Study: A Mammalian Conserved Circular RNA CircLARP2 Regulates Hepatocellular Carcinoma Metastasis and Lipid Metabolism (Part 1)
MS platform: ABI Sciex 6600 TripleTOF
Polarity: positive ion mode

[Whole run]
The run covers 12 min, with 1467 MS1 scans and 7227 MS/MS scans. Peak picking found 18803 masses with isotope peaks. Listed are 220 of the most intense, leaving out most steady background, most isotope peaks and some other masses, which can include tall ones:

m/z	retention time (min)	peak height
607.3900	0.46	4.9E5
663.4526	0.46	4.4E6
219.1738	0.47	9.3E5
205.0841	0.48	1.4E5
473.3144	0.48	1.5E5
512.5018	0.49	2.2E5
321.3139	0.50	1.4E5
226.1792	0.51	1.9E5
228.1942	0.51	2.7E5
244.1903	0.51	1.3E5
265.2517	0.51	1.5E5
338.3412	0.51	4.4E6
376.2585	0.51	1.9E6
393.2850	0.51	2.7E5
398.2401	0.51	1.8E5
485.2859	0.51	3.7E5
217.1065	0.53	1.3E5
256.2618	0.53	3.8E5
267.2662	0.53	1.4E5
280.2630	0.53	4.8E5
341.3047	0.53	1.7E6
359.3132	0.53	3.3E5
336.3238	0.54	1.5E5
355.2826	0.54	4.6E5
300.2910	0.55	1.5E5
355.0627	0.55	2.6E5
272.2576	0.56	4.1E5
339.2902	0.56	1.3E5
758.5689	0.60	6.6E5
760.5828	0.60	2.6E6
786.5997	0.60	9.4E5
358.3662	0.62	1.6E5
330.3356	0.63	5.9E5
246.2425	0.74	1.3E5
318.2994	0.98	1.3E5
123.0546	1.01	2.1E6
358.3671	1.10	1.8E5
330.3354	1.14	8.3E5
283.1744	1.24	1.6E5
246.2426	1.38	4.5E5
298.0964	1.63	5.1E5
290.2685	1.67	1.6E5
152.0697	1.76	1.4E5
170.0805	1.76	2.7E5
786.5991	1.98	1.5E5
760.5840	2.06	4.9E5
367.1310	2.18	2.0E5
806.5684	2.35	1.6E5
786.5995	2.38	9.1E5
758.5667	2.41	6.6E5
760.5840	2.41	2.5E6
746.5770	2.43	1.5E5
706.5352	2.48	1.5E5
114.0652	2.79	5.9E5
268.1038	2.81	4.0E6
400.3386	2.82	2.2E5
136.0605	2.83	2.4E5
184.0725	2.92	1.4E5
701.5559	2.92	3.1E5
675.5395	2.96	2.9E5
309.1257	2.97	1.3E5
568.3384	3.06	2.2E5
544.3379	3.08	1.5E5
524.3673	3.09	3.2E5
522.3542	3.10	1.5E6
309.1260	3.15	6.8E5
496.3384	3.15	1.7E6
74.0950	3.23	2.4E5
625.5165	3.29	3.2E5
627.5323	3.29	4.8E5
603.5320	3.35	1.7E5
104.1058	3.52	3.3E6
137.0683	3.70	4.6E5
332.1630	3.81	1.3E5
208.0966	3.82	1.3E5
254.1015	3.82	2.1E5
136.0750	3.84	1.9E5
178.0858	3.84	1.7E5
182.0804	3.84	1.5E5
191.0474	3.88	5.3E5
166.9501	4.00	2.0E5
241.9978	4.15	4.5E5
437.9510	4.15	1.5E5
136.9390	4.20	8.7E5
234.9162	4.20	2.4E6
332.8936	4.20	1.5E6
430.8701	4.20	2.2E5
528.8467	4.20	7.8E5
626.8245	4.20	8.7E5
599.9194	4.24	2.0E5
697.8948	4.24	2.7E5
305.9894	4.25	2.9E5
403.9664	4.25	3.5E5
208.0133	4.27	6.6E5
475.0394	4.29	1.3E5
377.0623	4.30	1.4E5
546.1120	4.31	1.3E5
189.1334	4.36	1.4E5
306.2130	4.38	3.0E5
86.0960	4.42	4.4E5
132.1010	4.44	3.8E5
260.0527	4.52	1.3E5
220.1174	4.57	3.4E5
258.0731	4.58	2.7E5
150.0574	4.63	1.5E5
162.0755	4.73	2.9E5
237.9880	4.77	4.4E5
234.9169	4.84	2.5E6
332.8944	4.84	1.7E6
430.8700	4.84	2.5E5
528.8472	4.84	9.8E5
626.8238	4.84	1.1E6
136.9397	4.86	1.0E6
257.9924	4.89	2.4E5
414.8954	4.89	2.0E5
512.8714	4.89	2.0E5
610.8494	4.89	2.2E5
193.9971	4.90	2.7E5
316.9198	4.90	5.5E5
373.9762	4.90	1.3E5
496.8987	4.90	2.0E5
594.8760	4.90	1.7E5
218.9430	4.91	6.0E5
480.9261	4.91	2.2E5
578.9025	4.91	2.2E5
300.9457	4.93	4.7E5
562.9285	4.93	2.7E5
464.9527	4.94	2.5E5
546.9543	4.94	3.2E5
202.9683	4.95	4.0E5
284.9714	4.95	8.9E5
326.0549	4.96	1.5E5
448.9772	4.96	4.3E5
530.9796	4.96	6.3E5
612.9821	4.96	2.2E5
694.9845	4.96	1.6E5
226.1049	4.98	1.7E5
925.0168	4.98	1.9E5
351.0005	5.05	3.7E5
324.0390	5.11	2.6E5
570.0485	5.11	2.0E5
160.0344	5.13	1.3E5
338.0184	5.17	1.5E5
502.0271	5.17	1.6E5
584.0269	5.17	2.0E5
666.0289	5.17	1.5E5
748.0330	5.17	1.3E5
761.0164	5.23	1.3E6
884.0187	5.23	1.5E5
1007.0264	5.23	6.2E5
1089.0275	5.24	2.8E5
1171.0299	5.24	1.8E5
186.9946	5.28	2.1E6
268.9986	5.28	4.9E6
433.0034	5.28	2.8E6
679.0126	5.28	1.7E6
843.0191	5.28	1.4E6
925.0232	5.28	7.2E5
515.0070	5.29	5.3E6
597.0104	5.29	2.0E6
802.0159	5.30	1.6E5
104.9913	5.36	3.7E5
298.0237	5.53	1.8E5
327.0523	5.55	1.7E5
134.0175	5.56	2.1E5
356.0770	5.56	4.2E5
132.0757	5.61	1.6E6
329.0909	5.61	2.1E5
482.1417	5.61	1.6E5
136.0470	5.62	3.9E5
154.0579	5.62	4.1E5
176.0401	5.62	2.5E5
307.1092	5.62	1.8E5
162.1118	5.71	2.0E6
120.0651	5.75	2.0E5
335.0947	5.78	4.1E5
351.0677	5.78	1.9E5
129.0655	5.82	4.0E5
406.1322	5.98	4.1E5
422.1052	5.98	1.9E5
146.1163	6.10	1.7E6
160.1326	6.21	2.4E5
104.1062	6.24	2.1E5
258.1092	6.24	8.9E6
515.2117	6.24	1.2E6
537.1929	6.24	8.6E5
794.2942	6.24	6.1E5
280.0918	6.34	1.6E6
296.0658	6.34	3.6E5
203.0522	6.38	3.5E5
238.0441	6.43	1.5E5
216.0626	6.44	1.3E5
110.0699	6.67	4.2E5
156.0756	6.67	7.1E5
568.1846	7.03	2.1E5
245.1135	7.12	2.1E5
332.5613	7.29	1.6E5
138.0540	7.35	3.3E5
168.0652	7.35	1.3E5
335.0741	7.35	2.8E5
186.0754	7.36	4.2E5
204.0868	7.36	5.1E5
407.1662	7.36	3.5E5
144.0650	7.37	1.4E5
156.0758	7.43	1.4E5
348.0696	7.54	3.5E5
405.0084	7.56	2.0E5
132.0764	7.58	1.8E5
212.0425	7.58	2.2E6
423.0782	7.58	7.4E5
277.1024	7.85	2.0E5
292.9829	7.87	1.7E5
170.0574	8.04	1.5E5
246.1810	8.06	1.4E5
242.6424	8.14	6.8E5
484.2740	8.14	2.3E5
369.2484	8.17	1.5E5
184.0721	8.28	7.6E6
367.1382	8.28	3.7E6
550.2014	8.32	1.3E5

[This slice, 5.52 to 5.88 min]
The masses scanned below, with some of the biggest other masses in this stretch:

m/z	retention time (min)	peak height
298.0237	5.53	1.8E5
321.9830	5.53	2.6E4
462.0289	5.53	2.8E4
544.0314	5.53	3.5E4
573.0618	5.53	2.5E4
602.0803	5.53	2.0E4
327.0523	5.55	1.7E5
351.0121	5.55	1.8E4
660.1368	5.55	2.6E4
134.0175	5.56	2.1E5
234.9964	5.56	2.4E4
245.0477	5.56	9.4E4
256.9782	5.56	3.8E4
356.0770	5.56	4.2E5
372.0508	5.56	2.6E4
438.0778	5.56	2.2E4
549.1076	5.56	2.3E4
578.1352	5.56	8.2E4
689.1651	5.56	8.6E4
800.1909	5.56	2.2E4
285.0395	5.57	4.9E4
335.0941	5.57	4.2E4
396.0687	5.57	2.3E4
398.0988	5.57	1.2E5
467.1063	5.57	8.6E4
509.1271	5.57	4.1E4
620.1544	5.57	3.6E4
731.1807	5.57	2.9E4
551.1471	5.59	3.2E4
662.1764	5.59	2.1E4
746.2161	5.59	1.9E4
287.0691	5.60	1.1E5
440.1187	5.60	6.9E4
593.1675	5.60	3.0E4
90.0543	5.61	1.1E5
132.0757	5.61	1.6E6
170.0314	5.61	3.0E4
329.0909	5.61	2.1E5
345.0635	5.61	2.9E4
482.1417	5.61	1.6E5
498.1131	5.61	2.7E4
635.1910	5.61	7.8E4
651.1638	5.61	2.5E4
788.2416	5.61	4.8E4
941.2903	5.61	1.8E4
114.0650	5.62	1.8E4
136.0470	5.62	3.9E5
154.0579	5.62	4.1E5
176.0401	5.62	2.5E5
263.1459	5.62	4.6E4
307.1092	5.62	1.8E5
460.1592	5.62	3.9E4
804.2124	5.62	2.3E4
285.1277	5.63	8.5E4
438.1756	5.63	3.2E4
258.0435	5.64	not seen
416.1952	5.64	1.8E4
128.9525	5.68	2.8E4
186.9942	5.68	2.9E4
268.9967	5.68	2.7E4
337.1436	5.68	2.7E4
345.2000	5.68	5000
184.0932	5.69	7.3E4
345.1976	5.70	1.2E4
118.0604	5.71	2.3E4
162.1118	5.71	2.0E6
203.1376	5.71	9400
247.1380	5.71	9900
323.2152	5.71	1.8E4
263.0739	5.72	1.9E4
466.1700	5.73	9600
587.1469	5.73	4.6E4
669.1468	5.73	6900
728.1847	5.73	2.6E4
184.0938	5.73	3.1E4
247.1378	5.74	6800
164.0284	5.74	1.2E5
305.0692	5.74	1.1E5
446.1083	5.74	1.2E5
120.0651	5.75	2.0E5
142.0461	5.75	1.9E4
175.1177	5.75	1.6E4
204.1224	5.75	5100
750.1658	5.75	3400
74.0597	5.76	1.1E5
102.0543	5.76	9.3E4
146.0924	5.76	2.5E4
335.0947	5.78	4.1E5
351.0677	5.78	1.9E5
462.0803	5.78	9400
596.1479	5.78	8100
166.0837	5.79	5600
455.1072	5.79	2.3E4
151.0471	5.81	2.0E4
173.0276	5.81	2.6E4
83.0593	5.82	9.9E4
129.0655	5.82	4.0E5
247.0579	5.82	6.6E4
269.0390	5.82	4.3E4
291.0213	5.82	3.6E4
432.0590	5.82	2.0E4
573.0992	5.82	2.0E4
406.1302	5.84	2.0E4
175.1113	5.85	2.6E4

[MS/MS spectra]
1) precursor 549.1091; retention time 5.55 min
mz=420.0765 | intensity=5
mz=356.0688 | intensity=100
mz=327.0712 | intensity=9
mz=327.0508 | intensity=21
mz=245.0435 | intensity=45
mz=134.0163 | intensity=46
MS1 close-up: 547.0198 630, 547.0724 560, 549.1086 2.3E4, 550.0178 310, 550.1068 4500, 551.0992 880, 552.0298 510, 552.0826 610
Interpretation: Unknown.

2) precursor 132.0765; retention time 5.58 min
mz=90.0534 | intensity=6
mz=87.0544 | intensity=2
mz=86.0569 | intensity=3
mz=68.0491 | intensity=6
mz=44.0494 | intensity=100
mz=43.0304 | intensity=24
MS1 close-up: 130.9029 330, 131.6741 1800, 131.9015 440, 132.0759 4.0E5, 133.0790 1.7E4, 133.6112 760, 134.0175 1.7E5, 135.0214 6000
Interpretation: Ion formula C4H10N3O2+; adduct and structure open. Confidence 0.99.
Peak formulas, by exact mass:
- 44.0494 = C2H6N+ (C2H4N2O2 lost)

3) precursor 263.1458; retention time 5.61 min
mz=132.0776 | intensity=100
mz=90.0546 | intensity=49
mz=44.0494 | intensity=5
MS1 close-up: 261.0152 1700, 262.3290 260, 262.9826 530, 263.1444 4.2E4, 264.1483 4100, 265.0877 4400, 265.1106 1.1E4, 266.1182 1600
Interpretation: Comes out with scan 2, and together they fit one molecule, C4H9N3O2, as [M+H]+ there and [2M+H]+ here. That would make the ion C8H19N6O4+.
Peak formulas, by exact mass:
- 44.0494 = C2H6N+
- 90.0546 = C3H8NO2+ (C5H11N5O2 lost)

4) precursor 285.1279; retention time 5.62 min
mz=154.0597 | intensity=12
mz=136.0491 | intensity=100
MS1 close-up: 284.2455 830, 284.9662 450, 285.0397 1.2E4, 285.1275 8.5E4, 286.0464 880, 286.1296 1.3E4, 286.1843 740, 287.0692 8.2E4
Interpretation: [2M+Na]+ of C4H9N3O2, probably Creatine, CN(CC(=O)O)C(=N)N. Confidence 0.73. Likely class: Carboxylic acids and derivatives. This ion alone may not settle the call.

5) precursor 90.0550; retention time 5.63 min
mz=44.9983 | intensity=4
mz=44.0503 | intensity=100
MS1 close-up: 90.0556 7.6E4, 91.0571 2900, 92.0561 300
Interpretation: Ion formula C3H8NO2+; adduct and structure open. Confidence 1.00. Likely class: Carboxylic acids and derivatives. Possibly formed in the source.
Peak formulas, by exact mass:
- 44.0503 = C2H6N+ (CH2O2 lost)

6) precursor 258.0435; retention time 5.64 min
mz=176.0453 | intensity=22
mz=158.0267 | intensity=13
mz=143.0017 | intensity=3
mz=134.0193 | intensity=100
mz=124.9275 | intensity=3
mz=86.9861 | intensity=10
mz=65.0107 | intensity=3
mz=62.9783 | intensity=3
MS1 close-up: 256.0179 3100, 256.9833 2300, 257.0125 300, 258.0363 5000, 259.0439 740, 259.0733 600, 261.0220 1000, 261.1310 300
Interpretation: Candidate ion formulas, none certain: C10H12NO5S+ 0.27.

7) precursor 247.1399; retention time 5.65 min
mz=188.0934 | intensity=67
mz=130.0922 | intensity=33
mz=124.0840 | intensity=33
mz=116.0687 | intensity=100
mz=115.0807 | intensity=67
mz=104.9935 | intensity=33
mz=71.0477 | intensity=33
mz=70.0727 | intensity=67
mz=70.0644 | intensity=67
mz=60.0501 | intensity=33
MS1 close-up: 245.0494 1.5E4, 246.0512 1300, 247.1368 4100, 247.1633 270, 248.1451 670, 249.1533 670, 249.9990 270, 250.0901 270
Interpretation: Ion formula probably C9H19N4O4+. This scan alone may not settle the call.

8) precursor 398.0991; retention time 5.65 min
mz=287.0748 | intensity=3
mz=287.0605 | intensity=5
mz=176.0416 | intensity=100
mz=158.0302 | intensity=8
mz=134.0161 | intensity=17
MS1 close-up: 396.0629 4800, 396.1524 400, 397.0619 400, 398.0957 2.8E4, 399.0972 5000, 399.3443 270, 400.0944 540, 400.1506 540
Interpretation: Candidate ion formulas, none certain: C16H20N3O7S+ 0.11.

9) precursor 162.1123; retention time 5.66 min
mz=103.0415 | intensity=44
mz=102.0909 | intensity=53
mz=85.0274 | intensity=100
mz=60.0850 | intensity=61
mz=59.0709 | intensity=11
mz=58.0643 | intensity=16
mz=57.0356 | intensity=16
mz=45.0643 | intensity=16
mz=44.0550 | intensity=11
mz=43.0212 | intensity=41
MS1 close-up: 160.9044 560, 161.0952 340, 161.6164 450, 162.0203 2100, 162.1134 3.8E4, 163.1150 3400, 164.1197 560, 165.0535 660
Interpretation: Ion formula C7H16NO3+; adduct and structure open. This scan alone may not settle the call. Some main peaks are unassigned, so the spectrum may be mixed.

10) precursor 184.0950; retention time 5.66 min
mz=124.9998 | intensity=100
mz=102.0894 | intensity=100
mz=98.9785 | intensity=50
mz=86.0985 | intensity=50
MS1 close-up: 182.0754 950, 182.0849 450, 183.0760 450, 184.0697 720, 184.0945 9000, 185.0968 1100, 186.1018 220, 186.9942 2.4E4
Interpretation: Appears at about the same time as scan 9, and the two masses fit one molecule, C7H15NO3, as [M+H]+ there and [M+Na]+ here. So this ion is probably C7H15NNaO3+.

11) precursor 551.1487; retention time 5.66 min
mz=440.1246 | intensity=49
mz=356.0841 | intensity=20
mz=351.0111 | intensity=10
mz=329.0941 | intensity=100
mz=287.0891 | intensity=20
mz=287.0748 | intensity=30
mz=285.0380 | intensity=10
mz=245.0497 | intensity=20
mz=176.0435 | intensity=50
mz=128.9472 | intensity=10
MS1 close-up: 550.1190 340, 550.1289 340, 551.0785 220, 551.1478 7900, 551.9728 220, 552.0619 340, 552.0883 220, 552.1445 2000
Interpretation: Candidate ion formulas, none certain: C24H27N2O13+ 0.16.

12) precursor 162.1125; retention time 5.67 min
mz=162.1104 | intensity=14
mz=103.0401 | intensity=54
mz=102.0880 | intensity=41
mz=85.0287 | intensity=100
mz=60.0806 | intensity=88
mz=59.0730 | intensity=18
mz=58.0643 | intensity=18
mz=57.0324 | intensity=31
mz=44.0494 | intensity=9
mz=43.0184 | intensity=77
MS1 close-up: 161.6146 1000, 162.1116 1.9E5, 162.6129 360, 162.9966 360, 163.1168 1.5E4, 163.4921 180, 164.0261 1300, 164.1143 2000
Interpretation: Ion formula C7H16NO3+; adduct and structure open. Confidence 1.00. Likely class: Organonitrogen compounds.
Peak formulas, by exact mass:
- 43.0184 = C2H3O+ (C5H13NO2 lost)
- 44.0494 = C2H6N+ (C5H10O3 lost)
- 57.0324 = C3H5O+ (C4H11NO2 lost)
- 58.0643 = C3H8N+ (C4H8O3 lost)
- 60.0806 = C3H10N+ (C4H6O3 lost)
- 85.0287 = C4H5O2+
- 162.1104 = C7H16NO3+ precursor

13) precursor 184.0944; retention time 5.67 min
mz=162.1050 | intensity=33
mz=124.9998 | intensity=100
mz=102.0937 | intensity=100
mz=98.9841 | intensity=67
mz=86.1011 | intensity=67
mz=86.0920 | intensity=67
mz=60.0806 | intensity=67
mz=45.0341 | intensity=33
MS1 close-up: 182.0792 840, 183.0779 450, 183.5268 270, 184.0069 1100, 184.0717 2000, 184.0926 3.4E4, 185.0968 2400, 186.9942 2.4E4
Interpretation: Appears at about the same time as scan 9, and together they fit one molecule, C7H15NO3, as [M+H]+ there and [M+Na]+ here. The ion is then C7H15NNaO3+.

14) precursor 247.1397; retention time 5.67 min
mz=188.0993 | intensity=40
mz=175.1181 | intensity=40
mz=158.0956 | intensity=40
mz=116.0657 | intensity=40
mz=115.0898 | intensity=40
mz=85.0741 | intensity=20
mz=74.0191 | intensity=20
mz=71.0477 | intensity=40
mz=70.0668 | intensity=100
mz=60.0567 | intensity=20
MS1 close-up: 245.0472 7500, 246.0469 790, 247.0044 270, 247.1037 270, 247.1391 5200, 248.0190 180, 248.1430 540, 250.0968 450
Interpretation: Ion formula probably C9H19N4O4+. This scan alone may not settle the call. Some main peaks are unassigned, so the spectrum may be mixed.

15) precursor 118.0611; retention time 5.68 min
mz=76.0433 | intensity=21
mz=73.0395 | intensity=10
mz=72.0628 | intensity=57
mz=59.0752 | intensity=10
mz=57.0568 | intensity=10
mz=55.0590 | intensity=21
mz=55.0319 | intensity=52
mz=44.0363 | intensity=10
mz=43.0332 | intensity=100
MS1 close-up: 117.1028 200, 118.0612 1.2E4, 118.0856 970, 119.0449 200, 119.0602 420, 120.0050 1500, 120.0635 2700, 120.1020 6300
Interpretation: Likely formula C3H7N3O2 ([M+H]+, ion C3H8N3O2+). Some main peaks are unassigned, so the spectrum may be mixed.

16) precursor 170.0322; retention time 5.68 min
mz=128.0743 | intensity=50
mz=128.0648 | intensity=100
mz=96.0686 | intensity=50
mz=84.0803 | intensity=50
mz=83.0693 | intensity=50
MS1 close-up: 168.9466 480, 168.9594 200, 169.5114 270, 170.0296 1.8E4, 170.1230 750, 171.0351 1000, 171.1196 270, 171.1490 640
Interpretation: Elutes with scan 2, and together they fit one molecule, C4H9N3O2, as [M+H]+ there and [M+K]+ here. The ion is then C4H9KN3O2+.

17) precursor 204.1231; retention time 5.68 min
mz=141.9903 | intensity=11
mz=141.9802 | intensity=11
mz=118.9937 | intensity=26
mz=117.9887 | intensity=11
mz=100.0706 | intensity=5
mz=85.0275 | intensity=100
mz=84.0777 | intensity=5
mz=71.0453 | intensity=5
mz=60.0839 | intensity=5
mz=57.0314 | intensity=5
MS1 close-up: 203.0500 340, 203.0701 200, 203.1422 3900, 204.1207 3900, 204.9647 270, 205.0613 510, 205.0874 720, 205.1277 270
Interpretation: Ion formula probably C9H18NO4+. The call may need more than this one scan. Confidence 0.78.
Peak formulas, by exact mass:
- 85.0275 = C4H5O2+ (C5H13NO2 lost)

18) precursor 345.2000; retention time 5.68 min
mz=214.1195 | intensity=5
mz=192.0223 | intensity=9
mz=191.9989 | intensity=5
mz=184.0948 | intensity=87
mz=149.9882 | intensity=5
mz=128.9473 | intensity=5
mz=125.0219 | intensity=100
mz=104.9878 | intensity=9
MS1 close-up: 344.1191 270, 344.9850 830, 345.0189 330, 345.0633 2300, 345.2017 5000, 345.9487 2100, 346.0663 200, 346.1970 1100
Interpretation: Ion formula C14H30N2NaO6+; adduct and structure open. This ion alone may not settle the call. Confidence 0.98.
Peak formulas, by exact mass:
- 184.0948 = C7H15NNaO3+ (C7H15NO3 lost)

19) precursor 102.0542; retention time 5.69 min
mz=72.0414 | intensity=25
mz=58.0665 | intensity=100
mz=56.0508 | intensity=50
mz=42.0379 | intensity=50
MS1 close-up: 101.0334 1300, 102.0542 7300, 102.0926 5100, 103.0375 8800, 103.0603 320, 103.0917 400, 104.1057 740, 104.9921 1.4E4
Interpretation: Ion formula C4H8NO2+; adduct and structure open.

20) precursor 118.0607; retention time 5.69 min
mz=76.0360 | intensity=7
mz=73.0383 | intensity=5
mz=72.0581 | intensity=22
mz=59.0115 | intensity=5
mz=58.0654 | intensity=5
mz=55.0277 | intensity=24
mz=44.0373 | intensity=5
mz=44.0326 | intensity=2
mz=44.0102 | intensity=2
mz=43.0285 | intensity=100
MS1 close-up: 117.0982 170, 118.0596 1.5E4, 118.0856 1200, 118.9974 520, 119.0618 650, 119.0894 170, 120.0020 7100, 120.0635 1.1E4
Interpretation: Likely formula C3H7N3O2 ([M+H]+, ion C3H8N3O2+). Confidence 0.98. Likely class: Carboxylic acids and derivatives.
Peak formulas, by exact mass:
- 55.0277 = C2H3N2+ (CH5NO2 lost)
- 73.0383 = C2H5N2O+ (CH3NO lost)

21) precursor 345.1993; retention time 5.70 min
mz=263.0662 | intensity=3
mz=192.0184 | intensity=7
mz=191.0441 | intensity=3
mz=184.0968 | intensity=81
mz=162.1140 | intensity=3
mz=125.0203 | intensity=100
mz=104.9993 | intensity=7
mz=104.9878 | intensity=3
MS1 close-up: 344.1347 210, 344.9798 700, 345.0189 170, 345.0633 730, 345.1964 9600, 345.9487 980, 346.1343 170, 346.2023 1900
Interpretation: Appears at about the same time as scan 9, and the two masses fit one molecule, C7H15NO3, as [M+H]+ there and [2M+Na]+ here. So this ion is probably C14H30N2NaO6+.
Peak formulas, by exact mass:
- 184.0968 = C9H14NO3+

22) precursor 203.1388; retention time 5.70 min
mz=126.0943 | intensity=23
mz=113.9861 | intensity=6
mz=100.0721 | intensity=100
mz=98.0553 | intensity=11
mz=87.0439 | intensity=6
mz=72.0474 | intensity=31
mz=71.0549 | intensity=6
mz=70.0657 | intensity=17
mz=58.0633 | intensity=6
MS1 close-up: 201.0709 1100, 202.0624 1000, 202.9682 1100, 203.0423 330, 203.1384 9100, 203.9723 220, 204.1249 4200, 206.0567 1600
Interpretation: Ion formula C9H19N2O3+; adduct and structure open. This ion alone may not settle the call. Some main peaks are unassigned, so the spectrum may be mixed.

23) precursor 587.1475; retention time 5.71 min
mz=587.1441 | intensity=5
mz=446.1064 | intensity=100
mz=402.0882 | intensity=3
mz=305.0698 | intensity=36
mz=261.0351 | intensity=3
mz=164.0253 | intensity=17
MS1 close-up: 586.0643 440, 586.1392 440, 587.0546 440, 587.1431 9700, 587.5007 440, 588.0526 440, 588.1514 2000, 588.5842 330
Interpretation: Candidate ion formulas, none certain: C20H32N2O16P+ 0.31.

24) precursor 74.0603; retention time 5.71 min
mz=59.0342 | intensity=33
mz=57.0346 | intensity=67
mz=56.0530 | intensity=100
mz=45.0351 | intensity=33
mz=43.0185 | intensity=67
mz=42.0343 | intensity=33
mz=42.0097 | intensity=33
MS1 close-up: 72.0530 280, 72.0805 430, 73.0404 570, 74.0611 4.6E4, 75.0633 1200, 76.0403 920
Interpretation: Likely formula C3H7NO ([M+H]+, ion C3H8NO+). Confidence 0.96.
Peak formulas, by exact mass:
- 42.0343 = C2H4N+ (CH4O lost)
- 43.0185 = C2H3O+ (CH5N lost)
- 57.0346 = C3H5O+ (NH3 lost)
Structure candidates for C3H7NO [M+H]+, most likely first:
- Propanamide, CCC(N)=O (5%)
- Dimethylformamide, CN(C)C=O (5%)
- N-Methylacetamide, CNC(C)=O (5%)
- Aminoacetone, CC(=O)CN (5%)
- something else (80%)

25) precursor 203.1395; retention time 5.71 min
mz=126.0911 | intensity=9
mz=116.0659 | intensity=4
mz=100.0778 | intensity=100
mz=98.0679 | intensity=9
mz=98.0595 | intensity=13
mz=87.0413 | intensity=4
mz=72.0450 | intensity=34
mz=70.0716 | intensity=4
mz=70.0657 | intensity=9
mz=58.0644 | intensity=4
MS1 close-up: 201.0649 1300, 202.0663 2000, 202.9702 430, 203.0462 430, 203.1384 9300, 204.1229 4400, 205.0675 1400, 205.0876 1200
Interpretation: Ion formula C9H19N2O3+; adduct and structure open. Some main peaks are unassigned, so the spectrum may be mixed.

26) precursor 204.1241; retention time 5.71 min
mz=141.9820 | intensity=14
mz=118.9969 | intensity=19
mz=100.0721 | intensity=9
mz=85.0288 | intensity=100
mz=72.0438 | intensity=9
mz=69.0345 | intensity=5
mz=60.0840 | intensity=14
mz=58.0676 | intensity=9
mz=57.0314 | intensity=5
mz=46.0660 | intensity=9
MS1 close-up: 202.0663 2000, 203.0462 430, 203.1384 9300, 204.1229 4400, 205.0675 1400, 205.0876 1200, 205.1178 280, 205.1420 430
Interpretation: Ion formula C9H18NO4+; adduct and structure open. This scan alone may not settle the call. Confidence 0.96.
Peak formulas, by exact mass:
- 46.0660 = C2H8N+ (C7H10O4 lost)
- 69.0345 = C4H5O+ (C5H13NO3 lost)
- 72.0438 = C3H6NO+ (C6H12O3 lost)
- 85.0288 = C4H5O2+ (C5H13NO2 lost)

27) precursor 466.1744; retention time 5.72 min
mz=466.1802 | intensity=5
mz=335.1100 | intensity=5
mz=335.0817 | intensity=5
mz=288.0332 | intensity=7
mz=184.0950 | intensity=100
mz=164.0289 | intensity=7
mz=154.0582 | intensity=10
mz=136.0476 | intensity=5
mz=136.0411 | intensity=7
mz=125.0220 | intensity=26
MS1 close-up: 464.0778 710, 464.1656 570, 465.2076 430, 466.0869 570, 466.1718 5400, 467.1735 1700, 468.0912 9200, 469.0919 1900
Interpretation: Unassigned.

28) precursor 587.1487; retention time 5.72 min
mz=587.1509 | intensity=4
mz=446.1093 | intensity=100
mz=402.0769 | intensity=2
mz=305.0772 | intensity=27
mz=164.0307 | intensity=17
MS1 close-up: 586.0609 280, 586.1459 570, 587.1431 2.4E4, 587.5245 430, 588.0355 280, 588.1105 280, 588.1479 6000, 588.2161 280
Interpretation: Candidate ion formulas, none certain: C27H27N2O13+ 0.09.

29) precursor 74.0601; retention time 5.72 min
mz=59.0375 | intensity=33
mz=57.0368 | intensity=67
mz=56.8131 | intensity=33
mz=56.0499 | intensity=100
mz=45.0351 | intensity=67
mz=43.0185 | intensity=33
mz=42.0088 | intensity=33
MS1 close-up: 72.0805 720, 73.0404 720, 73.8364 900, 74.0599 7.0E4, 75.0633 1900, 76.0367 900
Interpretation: Likely formula C3H7NO ([M+H]+, ion C3H8NO+). Confidence 1.00.
Peak formulas, by exact mass:
- 43.0185 = C2H3O+ (CH5N lost)
- 56.0499 = C3H6N+ (H2O lost)
Structure candidates for C3H7NO [M+H]+, most likely first:
- Aminoacetone, CC(=O)CN (26%)
- 2-(methylamino)acetaldehyde, CNCC=O (6%)
- Propanamide, CCC(N)=O (5%)
- N-Methylacetamide, CNC(C)=O (4%)
- something else (59%)

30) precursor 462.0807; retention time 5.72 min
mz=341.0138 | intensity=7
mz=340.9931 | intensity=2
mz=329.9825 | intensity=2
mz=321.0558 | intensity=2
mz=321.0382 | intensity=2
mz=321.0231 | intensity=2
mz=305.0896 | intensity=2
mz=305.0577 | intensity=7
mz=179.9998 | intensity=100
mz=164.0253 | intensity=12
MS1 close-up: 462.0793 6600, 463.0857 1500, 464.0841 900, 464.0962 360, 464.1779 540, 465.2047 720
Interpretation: Candidate ion formulas, none certain: C16H20N3O11S+ 0.20.

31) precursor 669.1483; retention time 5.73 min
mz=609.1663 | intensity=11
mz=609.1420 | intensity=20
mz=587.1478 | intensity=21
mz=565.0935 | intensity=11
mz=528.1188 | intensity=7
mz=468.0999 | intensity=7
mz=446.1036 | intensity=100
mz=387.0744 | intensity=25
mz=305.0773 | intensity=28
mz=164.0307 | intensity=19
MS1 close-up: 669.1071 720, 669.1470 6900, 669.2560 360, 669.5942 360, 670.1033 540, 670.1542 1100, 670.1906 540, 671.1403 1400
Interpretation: Candidate ion formulas, none certain: C36H30O11P+ 0.32.

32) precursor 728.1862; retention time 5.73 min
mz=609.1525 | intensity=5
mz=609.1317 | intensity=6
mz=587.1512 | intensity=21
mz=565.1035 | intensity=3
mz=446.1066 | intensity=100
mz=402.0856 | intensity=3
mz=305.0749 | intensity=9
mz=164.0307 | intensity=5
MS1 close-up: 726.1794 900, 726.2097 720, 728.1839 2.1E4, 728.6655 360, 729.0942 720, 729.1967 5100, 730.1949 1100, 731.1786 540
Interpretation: Candidate ion formulas, none certain: C27H38NO22+ 0.16.

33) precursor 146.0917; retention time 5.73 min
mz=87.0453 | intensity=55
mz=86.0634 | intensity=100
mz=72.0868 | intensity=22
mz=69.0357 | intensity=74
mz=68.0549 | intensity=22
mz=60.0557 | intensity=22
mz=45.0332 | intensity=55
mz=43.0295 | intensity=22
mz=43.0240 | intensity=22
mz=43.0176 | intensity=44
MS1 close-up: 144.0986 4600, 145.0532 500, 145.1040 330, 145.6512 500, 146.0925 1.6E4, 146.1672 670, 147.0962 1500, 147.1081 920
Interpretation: [M+H]+ of C5H11N3O2; best candidate, uncertain: 4-guanidinobutanoic acid, NC(N)=NCCCC(=O)O. Some main peaks are unassigned, so the spectrum may be mixed.

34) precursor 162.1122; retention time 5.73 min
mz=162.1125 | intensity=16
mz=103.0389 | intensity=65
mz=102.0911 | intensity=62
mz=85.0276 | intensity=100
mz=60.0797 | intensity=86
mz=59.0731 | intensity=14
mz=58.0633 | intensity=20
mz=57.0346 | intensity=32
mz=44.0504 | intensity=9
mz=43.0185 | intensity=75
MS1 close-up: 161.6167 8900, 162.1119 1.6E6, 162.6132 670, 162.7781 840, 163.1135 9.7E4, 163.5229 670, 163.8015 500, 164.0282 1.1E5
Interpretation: Ion formula C7H16NO3+; adduct and structure open. Confidence 1.00. Likely class: Organonitrogen compounds.
Peak formulas, by exact mass:
- 43.0185 = C2H3O+ (C5H13NO2 lost)
- 44.0504 = C2H6N+ (C5H10O3 lost)
- 57.0346 = C3H5O+ (C4H11NO2 lost)
- 60.0797 = C3H10N+ (C4H6O3 lost)
- 85.0276 = C4H5O2+
- 102.0911 = C5H12NO+ (C2H4O2 lost)
- 103.0389 = C4H7O3+ (C3H9N lost)
- 162.1125 = C7H16NO3+ precursor

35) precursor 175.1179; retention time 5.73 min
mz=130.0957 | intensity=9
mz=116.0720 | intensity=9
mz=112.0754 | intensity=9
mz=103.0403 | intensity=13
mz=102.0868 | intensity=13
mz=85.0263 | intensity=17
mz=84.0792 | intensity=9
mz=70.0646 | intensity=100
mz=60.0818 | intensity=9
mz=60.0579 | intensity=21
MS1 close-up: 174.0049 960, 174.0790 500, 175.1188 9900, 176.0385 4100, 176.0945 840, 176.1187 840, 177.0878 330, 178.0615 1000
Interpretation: Tentatively Arginine, NC(N)=NCCCC(N)C(=O)O or a related isomer (C6H14N4O2, [M+H]+). Confidence 0.52.
Peak formulas, by exact mass:
- 60.0818 = C3H10N+ (C3H5N3O2 lost)
- 70.0646 = C4H8N+ (C2H7N3O2 lost)
Structure candidates for C6H14N4O2 [M+H]+, most likely first:
- Arginine, NC(N)=NCCCC(N)C(=O)O (41%)
- something else (59%)

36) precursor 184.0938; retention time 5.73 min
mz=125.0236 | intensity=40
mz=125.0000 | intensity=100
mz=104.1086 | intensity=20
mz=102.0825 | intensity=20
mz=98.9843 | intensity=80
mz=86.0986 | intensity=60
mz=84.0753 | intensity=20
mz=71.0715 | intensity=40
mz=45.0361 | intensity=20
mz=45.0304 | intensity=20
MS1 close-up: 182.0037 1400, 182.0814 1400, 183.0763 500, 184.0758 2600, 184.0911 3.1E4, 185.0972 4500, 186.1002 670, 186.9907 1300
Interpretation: Ion formula C7H15NNaO3+; adduct and structure open. This ion alone may not settle the call. Some main peaks are unassigned, so the spectrum may be mixed.

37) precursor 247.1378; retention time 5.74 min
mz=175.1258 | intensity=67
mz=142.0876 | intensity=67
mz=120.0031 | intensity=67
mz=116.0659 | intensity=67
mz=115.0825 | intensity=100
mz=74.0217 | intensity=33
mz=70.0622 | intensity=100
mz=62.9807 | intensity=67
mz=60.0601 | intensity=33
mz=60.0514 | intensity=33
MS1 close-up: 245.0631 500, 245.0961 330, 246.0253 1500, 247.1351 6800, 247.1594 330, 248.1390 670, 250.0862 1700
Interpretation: Ion formula probably C9H19N4O4+. This scan alone may not settle the call.

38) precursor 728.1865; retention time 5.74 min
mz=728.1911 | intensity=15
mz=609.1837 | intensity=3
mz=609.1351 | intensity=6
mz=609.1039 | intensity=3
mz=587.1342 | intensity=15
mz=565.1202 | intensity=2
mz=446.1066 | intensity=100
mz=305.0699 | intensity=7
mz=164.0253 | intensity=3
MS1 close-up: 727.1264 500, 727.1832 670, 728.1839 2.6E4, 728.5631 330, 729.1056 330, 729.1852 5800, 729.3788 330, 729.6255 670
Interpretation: Candidate ion formulas, none certain: C27H38NO22+ 0.39; C38H35NO12P+ 0.24.

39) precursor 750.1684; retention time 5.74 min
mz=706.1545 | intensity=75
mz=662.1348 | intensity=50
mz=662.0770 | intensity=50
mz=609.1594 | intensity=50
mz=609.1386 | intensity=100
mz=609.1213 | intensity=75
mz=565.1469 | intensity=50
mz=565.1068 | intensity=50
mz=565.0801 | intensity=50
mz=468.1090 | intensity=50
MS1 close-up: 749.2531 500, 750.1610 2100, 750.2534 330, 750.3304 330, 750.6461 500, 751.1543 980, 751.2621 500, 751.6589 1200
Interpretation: Unassigned.

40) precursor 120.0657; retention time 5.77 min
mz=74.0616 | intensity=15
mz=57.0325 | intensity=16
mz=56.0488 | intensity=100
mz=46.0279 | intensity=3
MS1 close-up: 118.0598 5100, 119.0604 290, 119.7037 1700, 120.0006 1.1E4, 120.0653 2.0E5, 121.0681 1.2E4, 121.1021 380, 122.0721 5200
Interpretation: [M+H]+ of C4H9NO3; best candidate, uncertain: threonine, CC(O)C(N)C(=O)O. Confidence 0.51. Likely class: Carboxylic acids and derivatives.
Peak formulas, by exact mass:
- 56.0488 = C3H6N+ (CH2O2 + H2O lost)
- 57.0325 = C3H5O+ (CH5NO2 lost)
Structure candidates for C4H9NO3 [M+H]+, most likely first:
- threonine, CC(O)C(N)C(=O)O (51%)
- N-(1,1-dihydroxypropan-2-yl)formamide, CC(NC=O)C(O)O (4%)
- N-(1,2-dihydroxypropyl)formamide, CC(O)C(O)NC=O (3%)
- something else (42%)

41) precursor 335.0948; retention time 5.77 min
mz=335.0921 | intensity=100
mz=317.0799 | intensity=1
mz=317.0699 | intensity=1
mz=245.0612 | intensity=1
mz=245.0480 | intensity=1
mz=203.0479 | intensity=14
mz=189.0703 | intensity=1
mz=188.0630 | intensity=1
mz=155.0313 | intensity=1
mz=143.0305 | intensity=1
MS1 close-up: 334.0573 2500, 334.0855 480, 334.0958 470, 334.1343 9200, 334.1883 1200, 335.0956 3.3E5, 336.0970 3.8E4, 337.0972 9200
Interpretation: Ion formula probably C11H20NaO10+.

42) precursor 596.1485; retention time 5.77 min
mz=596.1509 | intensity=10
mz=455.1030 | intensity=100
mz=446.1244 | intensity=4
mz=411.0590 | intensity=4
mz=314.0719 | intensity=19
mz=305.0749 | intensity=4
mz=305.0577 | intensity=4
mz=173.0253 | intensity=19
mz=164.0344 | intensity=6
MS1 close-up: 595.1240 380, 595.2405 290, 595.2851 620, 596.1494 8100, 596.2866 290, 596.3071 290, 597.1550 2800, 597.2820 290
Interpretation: Unknown.

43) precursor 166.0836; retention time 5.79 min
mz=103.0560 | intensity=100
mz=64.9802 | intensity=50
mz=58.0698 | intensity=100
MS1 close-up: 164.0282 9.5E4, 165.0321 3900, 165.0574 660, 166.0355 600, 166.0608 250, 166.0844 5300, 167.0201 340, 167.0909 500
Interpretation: Ion formula C7H13NNaO2+; adduct and structure open. This ion alone may not settle the call. Some main peaks are unassigned, so the spectrum may be mixed.

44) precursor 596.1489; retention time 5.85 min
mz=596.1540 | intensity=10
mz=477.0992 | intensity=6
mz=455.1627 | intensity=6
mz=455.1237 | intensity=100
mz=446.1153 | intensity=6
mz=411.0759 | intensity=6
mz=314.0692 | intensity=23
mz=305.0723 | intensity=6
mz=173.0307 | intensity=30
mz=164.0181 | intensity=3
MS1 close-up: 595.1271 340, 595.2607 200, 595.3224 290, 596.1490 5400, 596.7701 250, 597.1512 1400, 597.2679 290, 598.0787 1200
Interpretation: Not annotated.

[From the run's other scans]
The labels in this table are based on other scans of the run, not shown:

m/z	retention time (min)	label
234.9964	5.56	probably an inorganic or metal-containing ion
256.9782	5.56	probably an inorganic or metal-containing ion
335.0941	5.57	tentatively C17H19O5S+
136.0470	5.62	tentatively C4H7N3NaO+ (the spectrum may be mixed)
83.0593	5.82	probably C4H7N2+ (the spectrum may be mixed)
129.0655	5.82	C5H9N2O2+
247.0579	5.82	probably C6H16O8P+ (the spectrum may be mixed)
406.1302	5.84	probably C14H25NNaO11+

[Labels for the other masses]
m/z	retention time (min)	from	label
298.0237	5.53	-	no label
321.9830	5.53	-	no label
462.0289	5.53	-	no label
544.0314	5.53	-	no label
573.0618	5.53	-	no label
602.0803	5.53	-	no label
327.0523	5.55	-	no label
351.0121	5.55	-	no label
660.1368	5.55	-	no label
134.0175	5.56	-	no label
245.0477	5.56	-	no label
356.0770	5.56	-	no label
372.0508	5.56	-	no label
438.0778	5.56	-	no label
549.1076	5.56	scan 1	no label
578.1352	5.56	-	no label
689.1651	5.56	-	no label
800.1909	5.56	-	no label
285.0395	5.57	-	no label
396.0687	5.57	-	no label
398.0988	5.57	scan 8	no label
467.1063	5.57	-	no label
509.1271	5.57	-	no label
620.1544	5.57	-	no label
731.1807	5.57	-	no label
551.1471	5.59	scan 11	no label
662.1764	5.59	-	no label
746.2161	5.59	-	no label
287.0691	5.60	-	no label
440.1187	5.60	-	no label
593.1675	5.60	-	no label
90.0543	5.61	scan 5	C3H8NO2+
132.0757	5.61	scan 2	C4H10N3O2+, which with 170.0314 and 176.0401 fits [M+H]+ of C4H9N3O2
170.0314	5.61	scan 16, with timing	probably [M+K]+ of the molecule that gives 132.0757 (C4H9N3O2)
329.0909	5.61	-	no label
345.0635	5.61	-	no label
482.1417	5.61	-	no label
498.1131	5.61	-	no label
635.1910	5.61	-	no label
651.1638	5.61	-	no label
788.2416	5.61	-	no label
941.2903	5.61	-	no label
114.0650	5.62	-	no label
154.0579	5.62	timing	probably [M+Na]+ of the molecule that gives 285.1277 (likely Creatine)
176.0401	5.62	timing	probably [M+2Na-H]+ of the molecule that gives 132.0757 (C4H9N3O2)
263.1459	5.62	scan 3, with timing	probably [2M+H]+ of the molecule that gives 285.1277 (likely Creatine)
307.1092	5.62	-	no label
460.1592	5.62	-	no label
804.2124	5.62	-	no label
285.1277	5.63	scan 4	likely Creatine, C4H9N3O2 [2M+Na]+
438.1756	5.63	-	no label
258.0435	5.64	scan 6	no label
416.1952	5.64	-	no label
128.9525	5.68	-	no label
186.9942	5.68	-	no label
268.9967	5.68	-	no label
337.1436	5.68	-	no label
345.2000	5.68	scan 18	probably C14H30N2NaO6+
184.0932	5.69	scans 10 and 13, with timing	probably [M+Na]+ of the molecule that gives 162.1118 (C7H15NO3)
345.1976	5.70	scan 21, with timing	probably [2M+Na]+ of the molecule that gives 162.1118 (C7H15NO3)
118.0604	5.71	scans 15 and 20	probably C3H7N3O2 [M+H]+ (the spectrum may be mixed)
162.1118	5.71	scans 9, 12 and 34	probably C7H16NO3+ (the spectrum may be mixed), which with 184.0932, 323.2152 and 345.1976 fits [M+H]+ of C7H15NO3
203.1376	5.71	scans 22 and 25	probably C9H19N2O3+ (the spectrum may be mixed)
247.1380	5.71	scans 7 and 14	tentatively C9H19N4O4+
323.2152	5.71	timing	probably [2M+H]+ of the molecule that gives 162.1118 (C7H15NO3)
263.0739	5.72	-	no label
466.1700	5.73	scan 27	no label
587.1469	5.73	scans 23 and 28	no label
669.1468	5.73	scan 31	no label
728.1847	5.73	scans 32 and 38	no label
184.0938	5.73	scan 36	probably C7H15NNaO3+ (the spectrum may be mixed)
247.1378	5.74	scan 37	tentatively C9H19N4O4+
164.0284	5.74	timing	probably [M+2Na-H]+ of the molecule that gives 120.0651 (tentatively threonine)
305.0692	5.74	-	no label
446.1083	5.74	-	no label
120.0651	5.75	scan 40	tentatively threonine, C4H9NO3 [M+H]+
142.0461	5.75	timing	probably [M+Na]+ of the molecule that gives 120.0651 (tentatively threonine)
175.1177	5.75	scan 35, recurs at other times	tentatively Arginine or an isomer, C6H14N4O2 [M+H]+ (perhaps background, or a peak's tail)
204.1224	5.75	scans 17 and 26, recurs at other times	tentatively C9H18NO4+ (perhaps background, or a peak's tail)
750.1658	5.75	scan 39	no label
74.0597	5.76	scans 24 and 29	probably C3H7NO [M+H]+
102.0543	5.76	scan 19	probably C4H8NO2+
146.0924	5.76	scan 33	tentatively 4-guanidinobutanoic acid, C5H11N3O2 [M+H]+ (the spectrum may be mixed)
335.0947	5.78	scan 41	tentatively C11H20NaO10+
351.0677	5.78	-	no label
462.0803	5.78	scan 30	no label
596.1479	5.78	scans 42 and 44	no label
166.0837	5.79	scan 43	probably C7H13NNaO2+ (the spectrum may be mixed)
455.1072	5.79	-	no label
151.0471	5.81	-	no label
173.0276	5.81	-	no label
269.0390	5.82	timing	probably [M+Na]+ of the molecule that gives 247.0579 (C6H15O8P)
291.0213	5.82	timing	probably [M+2Na-H]+ of the molecule that gives 247.0579 (C6H15O8P)
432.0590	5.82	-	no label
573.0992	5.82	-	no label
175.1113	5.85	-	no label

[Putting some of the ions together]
- At 5.61 min, 3 masses probably come from one molecule, C4H9N3O2: 132.0757 [M+H]+, 170.0314 [M+K]+ and 176.0401 [M+2Na-H]+.
- At 5.63 min, 3 masses probably come from one molecule, likely Creatine (C4H9N3O2): 285.1277 [2M+Na]+, 154.0579 [M+Na]+ and 263.1459 [2M+H]+.
- At 5.71 min, 4 masses probably come from one molecule, C7H15NO3: 162.1118 [M+H]+, 184.0932 [M+Na]+, 323.2152 [2M+H]+ and 345.1976 [2M+Na]+.
- At 5.75 min, 3 masses probably come from one molecule, tentatively threonine (C4H9NO3): 120.0651 [M+H]+, 142.0461 [M+Na]+ and 164.0284 [M+2Na-H]+.
- At 5.82 min, 3 masses probably come from one molecule, C6H15O8P: 247.0579 [M+H]+, 269.0390 [M+Na]+ and 291.0213 [M+2Na-H]+.